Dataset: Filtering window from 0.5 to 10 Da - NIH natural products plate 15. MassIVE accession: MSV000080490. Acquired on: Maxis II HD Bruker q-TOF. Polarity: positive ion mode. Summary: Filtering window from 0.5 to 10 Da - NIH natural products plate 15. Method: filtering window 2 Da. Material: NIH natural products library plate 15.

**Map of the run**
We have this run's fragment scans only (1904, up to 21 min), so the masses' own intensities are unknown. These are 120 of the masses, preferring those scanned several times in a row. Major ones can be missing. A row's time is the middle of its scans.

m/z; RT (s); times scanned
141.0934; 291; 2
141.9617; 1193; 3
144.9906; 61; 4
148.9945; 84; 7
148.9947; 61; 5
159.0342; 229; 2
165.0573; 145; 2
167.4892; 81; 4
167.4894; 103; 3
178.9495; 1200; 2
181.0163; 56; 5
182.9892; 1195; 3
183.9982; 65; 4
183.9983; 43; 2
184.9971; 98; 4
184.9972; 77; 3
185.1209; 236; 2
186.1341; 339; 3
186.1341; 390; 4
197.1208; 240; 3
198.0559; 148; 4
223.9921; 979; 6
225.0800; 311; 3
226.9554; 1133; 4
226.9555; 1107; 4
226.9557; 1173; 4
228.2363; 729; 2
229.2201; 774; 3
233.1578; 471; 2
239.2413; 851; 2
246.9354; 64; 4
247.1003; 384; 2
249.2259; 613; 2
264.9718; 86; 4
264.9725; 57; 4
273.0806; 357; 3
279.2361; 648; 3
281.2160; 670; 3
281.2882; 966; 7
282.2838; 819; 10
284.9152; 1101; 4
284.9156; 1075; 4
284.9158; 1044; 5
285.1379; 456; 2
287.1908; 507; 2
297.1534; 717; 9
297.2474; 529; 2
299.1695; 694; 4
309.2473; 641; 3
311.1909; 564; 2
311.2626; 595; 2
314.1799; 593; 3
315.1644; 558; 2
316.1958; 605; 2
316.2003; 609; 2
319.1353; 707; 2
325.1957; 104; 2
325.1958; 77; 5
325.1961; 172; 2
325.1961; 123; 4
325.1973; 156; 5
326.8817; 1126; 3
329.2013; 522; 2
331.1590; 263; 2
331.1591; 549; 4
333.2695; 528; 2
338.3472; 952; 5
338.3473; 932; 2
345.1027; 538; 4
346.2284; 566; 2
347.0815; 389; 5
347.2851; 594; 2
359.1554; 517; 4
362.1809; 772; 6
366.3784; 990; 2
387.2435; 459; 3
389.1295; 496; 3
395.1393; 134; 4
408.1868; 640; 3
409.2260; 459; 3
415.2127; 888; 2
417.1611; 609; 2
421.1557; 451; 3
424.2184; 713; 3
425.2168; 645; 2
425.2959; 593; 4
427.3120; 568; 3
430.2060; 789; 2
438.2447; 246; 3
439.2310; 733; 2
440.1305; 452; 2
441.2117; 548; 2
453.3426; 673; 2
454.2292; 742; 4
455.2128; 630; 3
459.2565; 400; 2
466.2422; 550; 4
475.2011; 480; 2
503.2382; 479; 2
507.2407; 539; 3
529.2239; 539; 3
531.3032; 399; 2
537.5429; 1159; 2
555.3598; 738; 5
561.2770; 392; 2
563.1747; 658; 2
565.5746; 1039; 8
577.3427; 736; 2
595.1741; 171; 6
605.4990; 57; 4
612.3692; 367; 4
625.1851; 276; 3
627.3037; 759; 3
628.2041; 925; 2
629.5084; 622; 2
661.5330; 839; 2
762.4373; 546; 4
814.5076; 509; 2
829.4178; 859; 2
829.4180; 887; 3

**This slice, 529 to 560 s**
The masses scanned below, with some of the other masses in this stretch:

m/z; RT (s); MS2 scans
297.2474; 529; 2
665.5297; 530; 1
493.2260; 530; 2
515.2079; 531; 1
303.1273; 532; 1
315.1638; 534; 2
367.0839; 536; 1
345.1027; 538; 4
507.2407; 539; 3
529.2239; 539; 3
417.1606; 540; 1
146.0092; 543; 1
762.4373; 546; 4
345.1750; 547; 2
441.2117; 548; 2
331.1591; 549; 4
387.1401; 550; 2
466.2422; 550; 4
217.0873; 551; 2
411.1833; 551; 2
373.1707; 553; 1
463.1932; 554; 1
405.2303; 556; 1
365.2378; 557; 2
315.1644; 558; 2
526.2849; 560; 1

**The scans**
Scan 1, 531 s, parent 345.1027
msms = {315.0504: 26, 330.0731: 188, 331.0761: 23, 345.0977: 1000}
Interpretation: Ion formula probably C18H17O7+. (p = 0.73).
Ranked candidates for C18H16O7 [M+H]+: 12% Cirsilineol, COc1cc(-c2cc(=O)c3c(O)c(OC)c(OC)cc3o2)ccc1O; 7% Eupatorin, COc1ccc(-c2cc(=O)c3c(O)c(OC)c(OC)cc3o2)cc1O; 6% Ayanin, COc1cc(O)c2c(=O)c(OC)c(-c3ccc(OC)c(O)c3)oc2c1; 4% Eupatilin, COc1ccc(-c2cc(=O)c3c(O)c(OC)c(O)cc3o2)cc1OC; 4% Pachypodol, COc1cc(O)c2c(=O)c(OC)c(-c3ccc(O)c(OC)c3)oc2c1; 67% something else
Annotated peaks: 315.0504 = C16H11O7+ (C2H6 lost); 345.0977 = C18H17O7+ (precursor)

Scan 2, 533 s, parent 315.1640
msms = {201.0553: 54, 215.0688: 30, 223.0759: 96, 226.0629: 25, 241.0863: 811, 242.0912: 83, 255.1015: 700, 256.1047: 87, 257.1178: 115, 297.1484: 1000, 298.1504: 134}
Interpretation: Ion formula probably C19H23O4+. (p = 0.80).
Annotated peaks: 201.0553 = C12H9O3+ (C7H14O lost); 241.0863 = C15H13O3+ (C4H10O lost); 255.1015 = C16H15O3+ (C3H8O lost); 257.1178 = C16H17O3+ (C3H6O lost); 297.1484 = C19H21O3+ (H2O lost)

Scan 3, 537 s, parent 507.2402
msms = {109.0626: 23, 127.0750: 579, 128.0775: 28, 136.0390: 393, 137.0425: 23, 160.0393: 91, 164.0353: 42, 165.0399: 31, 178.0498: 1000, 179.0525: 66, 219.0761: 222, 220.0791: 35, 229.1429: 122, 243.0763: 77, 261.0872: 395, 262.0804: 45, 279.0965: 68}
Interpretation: Likely formula C25H34N2O9 ([M+H]+, ion C25H35N2O9+). This ion alone may not settle the call. (p = 0.83).
Annotated peaks: 127.0750 = C7H11O2+; 136.0390 = C7H6NO2+; 160.0393 = C9H6NO2+; 164.0353 = C8H6NO3+; 178.0498 = C9H8NO3+; 219.0761 = C11H11N2O3+; 229.1429 = C12H21O4+; 243.0763 = C13H11N2O3+; 261.0872 = C13H13N2O4+; 279.0965 = C13H15N2O5+

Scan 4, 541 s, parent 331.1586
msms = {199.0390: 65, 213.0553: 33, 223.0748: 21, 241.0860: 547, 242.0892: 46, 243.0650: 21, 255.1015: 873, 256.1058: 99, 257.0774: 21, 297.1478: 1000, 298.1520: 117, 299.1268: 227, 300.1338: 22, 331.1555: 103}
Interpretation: Likely formula C19H22O5 ([M+H]+, ion C19H23O5+). (p = 0.88). Class: Coumarins and derivatives.
Annotated peaks: 199.0390 = C12H7O3+ (C7H16O2 lost); 241.0860 = C15H13O3+ (C4H10O2 lost); 255.1015 = C16H15O3+ (C3H8O2 lost); 299.1268 = C18H19O4+ (CH4O lost); 331.1555 = C19H23O5+ (precursor)

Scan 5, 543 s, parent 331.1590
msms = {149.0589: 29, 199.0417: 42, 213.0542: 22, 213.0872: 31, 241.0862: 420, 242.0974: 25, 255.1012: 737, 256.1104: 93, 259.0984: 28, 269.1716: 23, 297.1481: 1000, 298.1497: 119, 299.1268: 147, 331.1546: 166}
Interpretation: Likely formula C19H22O5 ([M+H]+, ion C19H23O5+). (p = 0.88). Class: Coumarins and derivatives.
Annotated peaks: 241.0862 = C15H13O3+ (C4H10O2 lost); 255.1012 = C16H15O3+ (C3H8O2 lost); 299.1268 = C18H19O4+ (CH4O lost); 331.1546 = C19H23O5+ (precursor)

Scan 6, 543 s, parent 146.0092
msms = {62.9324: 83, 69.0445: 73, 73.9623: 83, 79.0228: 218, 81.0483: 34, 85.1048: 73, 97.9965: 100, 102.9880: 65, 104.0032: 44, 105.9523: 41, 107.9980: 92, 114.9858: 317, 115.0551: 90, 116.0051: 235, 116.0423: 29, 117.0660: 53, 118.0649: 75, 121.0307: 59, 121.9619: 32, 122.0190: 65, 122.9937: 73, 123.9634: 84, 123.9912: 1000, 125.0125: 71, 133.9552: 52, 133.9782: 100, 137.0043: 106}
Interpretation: Low-mass fragments fit 69.0445 C3H5N2+.

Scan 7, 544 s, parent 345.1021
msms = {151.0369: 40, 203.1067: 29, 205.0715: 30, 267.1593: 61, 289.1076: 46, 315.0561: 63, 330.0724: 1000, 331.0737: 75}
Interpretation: Ion formula probably C18H17O7+. (p = 0.73).
Ranked candidates for C18H16O7 [M+H]+: 12% Cirsilineol, COc1cc(-c2cc(=O)c3c(O)c(OC)c(OC)cc3o2)ccc1O; 7% Eupatorin, COc1ccc(-c2cc(=O)c3c(O)c(OC)c(OC)cc3o2)cc1O; 6% Ayanin, COc1cc(O)c2c(=O)c(OC)c(-c3ccc(OC)c(O)c3)oc2c1; 4% Eupatilin, COc1ccc(-c2cc(=O)c3c(O)c(OC)c(O)cc3o2)cc1OC; 4% Pachypodol, COc1cc(O)c2c(=O)c(OC)c(-c3ccc(O)c(OC)c3)oc2c1; 67% something else
Annotated peaks: 289.1076 = C16H17O5+ (C2O2 lost)

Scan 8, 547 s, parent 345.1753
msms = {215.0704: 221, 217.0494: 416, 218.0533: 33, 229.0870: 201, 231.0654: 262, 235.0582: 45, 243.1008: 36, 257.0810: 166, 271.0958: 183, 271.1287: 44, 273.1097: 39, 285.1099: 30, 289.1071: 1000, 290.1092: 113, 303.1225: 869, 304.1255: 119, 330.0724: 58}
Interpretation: Ion formula probably C20H25O5+. (p = 0.80).
Annotated peaks: 215.0704 = C13H11O3+ (C7H14O2 lost); 217.0494 = C12H9O4+ (C8H16O lost); 229.0870 = C14H13O3+ (C6H12O2 lost); 231.0654 = C13H11O4+ (C7H14O lost); 257.0810 = C15H13O4+ (C5H12O lost); 271.0958 = C16H15O4+ (C4H10O lost); 289.1071 = C16H17O5+ (C4H8 lost); 303.1225 = C17H19O5+ (C3H6 lost)

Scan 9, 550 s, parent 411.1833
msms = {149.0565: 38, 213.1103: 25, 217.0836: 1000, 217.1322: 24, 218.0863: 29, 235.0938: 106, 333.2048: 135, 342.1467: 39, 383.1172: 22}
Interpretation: Ion formula probably C22H28NaO6+. This scan alone may not settle the call. (p = 0.74).
Annotated peaks: 217.0836 = C11H14NaO3+ (C11H14O3 lost); 235.0938 = C11H16NaO4+ (C11H12O2 lost)

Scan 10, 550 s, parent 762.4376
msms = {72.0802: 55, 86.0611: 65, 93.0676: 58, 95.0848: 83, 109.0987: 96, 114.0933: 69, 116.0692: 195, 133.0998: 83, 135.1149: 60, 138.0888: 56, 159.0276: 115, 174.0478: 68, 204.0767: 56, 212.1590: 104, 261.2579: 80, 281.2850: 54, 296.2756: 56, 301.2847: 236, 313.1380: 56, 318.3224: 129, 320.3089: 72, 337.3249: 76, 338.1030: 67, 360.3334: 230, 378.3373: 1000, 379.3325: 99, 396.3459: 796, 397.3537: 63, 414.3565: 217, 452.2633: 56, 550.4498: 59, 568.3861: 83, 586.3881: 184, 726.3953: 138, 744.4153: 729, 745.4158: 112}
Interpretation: Low-mass fragments fit 86.0611 C4H8NO+, 72.0802 C4H10N+.

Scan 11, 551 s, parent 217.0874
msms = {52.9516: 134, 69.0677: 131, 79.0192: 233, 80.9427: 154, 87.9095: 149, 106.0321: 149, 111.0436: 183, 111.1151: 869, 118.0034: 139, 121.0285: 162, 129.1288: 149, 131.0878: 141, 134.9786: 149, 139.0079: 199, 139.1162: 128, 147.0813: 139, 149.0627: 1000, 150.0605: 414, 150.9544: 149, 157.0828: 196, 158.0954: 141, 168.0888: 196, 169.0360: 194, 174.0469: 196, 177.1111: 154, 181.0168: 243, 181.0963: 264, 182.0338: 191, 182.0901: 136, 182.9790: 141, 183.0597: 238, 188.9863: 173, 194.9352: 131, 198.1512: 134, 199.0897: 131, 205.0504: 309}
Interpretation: Low-mass fragments fit 79.0192 C5H3O+.

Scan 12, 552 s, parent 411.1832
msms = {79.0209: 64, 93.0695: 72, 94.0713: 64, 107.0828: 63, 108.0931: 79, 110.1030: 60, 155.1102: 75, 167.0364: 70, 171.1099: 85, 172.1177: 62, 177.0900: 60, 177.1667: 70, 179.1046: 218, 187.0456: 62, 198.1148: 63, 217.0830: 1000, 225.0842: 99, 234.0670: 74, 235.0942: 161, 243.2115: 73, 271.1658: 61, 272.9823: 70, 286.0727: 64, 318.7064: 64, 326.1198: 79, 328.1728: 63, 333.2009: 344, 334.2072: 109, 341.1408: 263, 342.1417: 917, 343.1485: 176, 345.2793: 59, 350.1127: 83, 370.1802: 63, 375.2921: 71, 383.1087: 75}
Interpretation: Ion formula probably C22H28NaO6+. This scan alone may not settle the call. (p = 0.76).
Annotated peaks: 93.0695 = C7H9+; 179.1046 = C9H16NaO2+; 217.0830 = C11H14NaO3+ (C11H14O3 lost); 235.0942 = C11H16NaO4+ (C11H12O2 lost); 243.2115 = C18H27+ (C4HNaO6 lost); 271.1658 = C16H24NaO2+ (C6H4O4 lost); 341.1408 = C20H21O5+

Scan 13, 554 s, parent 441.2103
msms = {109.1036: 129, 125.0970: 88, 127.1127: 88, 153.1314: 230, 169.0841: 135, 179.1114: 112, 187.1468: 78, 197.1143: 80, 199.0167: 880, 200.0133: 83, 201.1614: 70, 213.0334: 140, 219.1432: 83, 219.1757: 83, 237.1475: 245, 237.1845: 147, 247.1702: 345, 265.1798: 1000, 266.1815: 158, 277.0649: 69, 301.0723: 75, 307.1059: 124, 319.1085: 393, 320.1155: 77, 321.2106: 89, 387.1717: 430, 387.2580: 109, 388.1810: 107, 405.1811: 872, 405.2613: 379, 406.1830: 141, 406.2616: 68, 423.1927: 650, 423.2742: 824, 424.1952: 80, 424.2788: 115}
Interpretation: Likely formula C23H33ClO6 ([M+H]+, ion C23H34ClO6+). This scan alone may not settle the call. (p = 0.78).
Annotated peaks: 125.0970 = C8H13O+; 127.1127 = C8H15O+; 219.1757 = C15H23O+; 237.1475 = C14H21O3+; 237.1845 = C15H25O2+; 247.1702 = C16H23O2+ (C7H11ClO4 lost); 265.1798 = C16H25O3+ (C7H9ClO3 lost); 387.1717 = C23H28ClO3+ (3 H2O lost); 405.1811 = C23H30ClO4+ (2 H2O lost); 423.1927 = C23H32ClO5+ (H2O lost)

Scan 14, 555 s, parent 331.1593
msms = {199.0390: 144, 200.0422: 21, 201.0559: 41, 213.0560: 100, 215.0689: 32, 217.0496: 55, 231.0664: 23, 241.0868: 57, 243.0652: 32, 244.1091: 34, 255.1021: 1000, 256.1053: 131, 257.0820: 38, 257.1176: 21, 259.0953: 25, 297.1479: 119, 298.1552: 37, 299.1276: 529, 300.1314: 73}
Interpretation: Ion formula probably C19H23O5+. (p = 0.70).
Annotated peaks: 199.0390 = C12H7O3+ (C7H16O2 lost); 201.0559 = C12H9O3+ (C7H14O2 lost); 213.0560 = C13H9O3+ (C6H14O2 lost); 217.0496 = C12H9O4+ (C7H14O lost); 241.0868 = C15H13O3+ (C4H10O2 lost); 255.1021 = C16H15O3+ (C3H8O2 lost); 299.1276 = C18H19O4+ (CH4O lost)

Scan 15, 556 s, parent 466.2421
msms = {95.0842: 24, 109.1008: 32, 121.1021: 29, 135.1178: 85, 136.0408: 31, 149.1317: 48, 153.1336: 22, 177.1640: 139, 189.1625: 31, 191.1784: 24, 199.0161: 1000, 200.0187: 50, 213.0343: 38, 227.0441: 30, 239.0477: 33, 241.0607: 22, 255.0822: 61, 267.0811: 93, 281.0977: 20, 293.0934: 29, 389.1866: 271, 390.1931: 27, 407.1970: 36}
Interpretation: Ion formula probably C25H37ClNO5+. This scan alone may not settle the call. (p = 0.69).
Ranked candidates for C25H33ClO5 [M+NH4]+: 30% CC(=O)Oc1c(Cl)c(C)c(C=O)c(O)c1CC=C(C)CCC1(C)C(C)CCC(=O)C1C; 4% CC(=O)OC1CCC(C)C(C)(C=CC(C)=CCc2c(O)c(Cl)c(C)c(C=O)c2O)C1C (in silico); 66% something else
Annotated peaks: 135.1178 = C10H15+; 149.1317 = C11H17+; 177.1640 = C13H21+; 199.0161 = C9H8ClO3+; 389.1866 = C23H30ClO3+ (C2H7NO2 lost)

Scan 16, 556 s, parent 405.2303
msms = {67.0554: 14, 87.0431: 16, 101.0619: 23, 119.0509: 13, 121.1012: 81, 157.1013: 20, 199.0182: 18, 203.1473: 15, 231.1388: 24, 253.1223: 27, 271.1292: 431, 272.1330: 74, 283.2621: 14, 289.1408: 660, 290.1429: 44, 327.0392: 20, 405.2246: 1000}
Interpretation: [M+Na]+ of C21H34O6; a weak lead is CCCCCC(=O)OC1C=C2COC(O)C2(O)C2(C)C(O)CCC(C)(C)C12 or something close to it. This scan alone may not settle the call. (p = 0.58).
Ranked candidates for C21H34O6 [M+Na]+: 34% CCCCCC(=O)OC1C=C2COC(O)C2(O)C2(C)C(O)CCC(C)(C)C12; 66% something else
Annotated peaks: 121.1012 = C9H13+; 271.1292 = C15H20NaO3+ (C6H14O3 lost); 289.1408 = C15H22NaO4+ (C6H12O2 lost); 405.2246 = C21H34NaO6+ (precursor)

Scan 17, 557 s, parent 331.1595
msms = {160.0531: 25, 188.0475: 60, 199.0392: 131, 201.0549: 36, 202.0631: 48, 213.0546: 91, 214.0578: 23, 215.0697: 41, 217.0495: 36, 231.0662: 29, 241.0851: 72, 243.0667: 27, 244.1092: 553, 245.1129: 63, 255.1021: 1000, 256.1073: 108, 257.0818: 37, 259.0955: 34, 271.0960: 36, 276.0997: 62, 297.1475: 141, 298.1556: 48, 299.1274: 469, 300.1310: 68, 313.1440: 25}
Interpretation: Ion formula probably C19H23O5+. (p = 0.70).
Annotated peaks: 199.0392 = C12H7O3+ (C7H16O2 lost); 213.0546 = C13H9O3+ (C6H14O2 lost); 215.0697 = C13H11O3+ (C6H12O2 lost); 241.0851 = C15H13O3+ (C4H10O2 lost); 255.1021 = C16H15O3+ (C3H8O2 lost); 299.1274 = C18H19O4+ (CH4O lost)

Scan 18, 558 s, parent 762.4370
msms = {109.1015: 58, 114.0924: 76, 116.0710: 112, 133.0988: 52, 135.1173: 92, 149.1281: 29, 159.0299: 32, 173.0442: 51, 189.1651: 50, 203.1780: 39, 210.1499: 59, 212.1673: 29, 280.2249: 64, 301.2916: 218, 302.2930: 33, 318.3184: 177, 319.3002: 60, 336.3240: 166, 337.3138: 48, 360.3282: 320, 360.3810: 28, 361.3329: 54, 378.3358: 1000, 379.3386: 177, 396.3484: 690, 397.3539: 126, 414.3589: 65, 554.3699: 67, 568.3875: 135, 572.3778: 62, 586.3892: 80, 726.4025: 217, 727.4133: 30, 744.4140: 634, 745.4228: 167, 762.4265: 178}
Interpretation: Low-mass fragments fit 135.1173 C10H15+, 116.0710 C5H10NO2+, 114.0924 C6H12NO+, 109.1015 C8H13+.

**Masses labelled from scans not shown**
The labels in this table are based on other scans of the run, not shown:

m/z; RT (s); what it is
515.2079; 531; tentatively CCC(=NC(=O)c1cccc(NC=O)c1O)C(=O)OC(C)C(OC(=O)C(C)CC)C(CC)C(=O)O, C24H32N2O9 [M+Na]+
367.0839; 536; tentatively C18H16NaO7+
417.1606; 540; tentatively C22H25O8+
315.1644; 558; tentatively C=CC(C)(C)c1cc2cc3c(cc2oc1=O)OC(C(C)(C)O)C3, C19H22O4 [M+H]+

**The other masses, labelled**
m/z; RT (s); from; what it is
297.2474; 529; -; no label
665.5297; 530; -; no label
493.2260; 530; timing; probably [M+H]+ of the molecule that gives 515.2079 (C24H32N2O9)
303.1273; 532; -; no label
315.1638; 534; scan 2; tentatively C19H23O4+
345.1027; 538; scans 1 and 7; tentatively C18H17O7+
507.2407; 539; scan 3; probably C25H34N2O9 [M+H]+
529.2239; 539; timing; probably [M+Na]+ of the molecule that gives 507.2407 (C25H34N2O9)
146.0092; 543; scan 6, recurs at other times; no label (perhaps background, or a peak's tail)
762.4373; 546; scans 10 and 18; no label
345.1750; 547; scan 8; tentatively C20H25O5+
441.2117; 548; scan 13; probably C23H33ClO6 [M+H]+
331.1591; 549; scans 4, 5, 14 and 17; probably C19H22O5 [M+H]+
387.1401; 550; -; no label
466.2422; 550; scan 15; tentatively C25H37ClNO5+
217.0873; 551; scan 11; no label
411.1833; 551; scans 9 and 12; tentatively C22H28NaO6+
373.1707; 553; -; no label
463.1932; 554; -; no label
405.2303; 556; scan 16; tentatively CCCCCC(=O)OC1C=C2COC(O)C2(O)C2(C)C(O)CCC(C)(C)C12 or an isomer, C21H34O6 [M+Na]+
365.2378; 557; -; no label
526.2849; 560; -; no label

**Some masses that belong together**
- At 531 s, 2 masses probably come from one molecule, tentatively CCC(=NC(=O)c1cccc(NC=O)c1O)C(=O)OC(C)C(OC(=O)C(C)CC)C(CC)C(=O)O (C24H32N2O9): 515.2079 [M+Na]+ and 493.2260 [M+H]+.
- At 539 s, 2 masses probably come from one molecule, C25H34N2O9: 507.2407 [M+H]+ and 529.2239 [M+Na]+.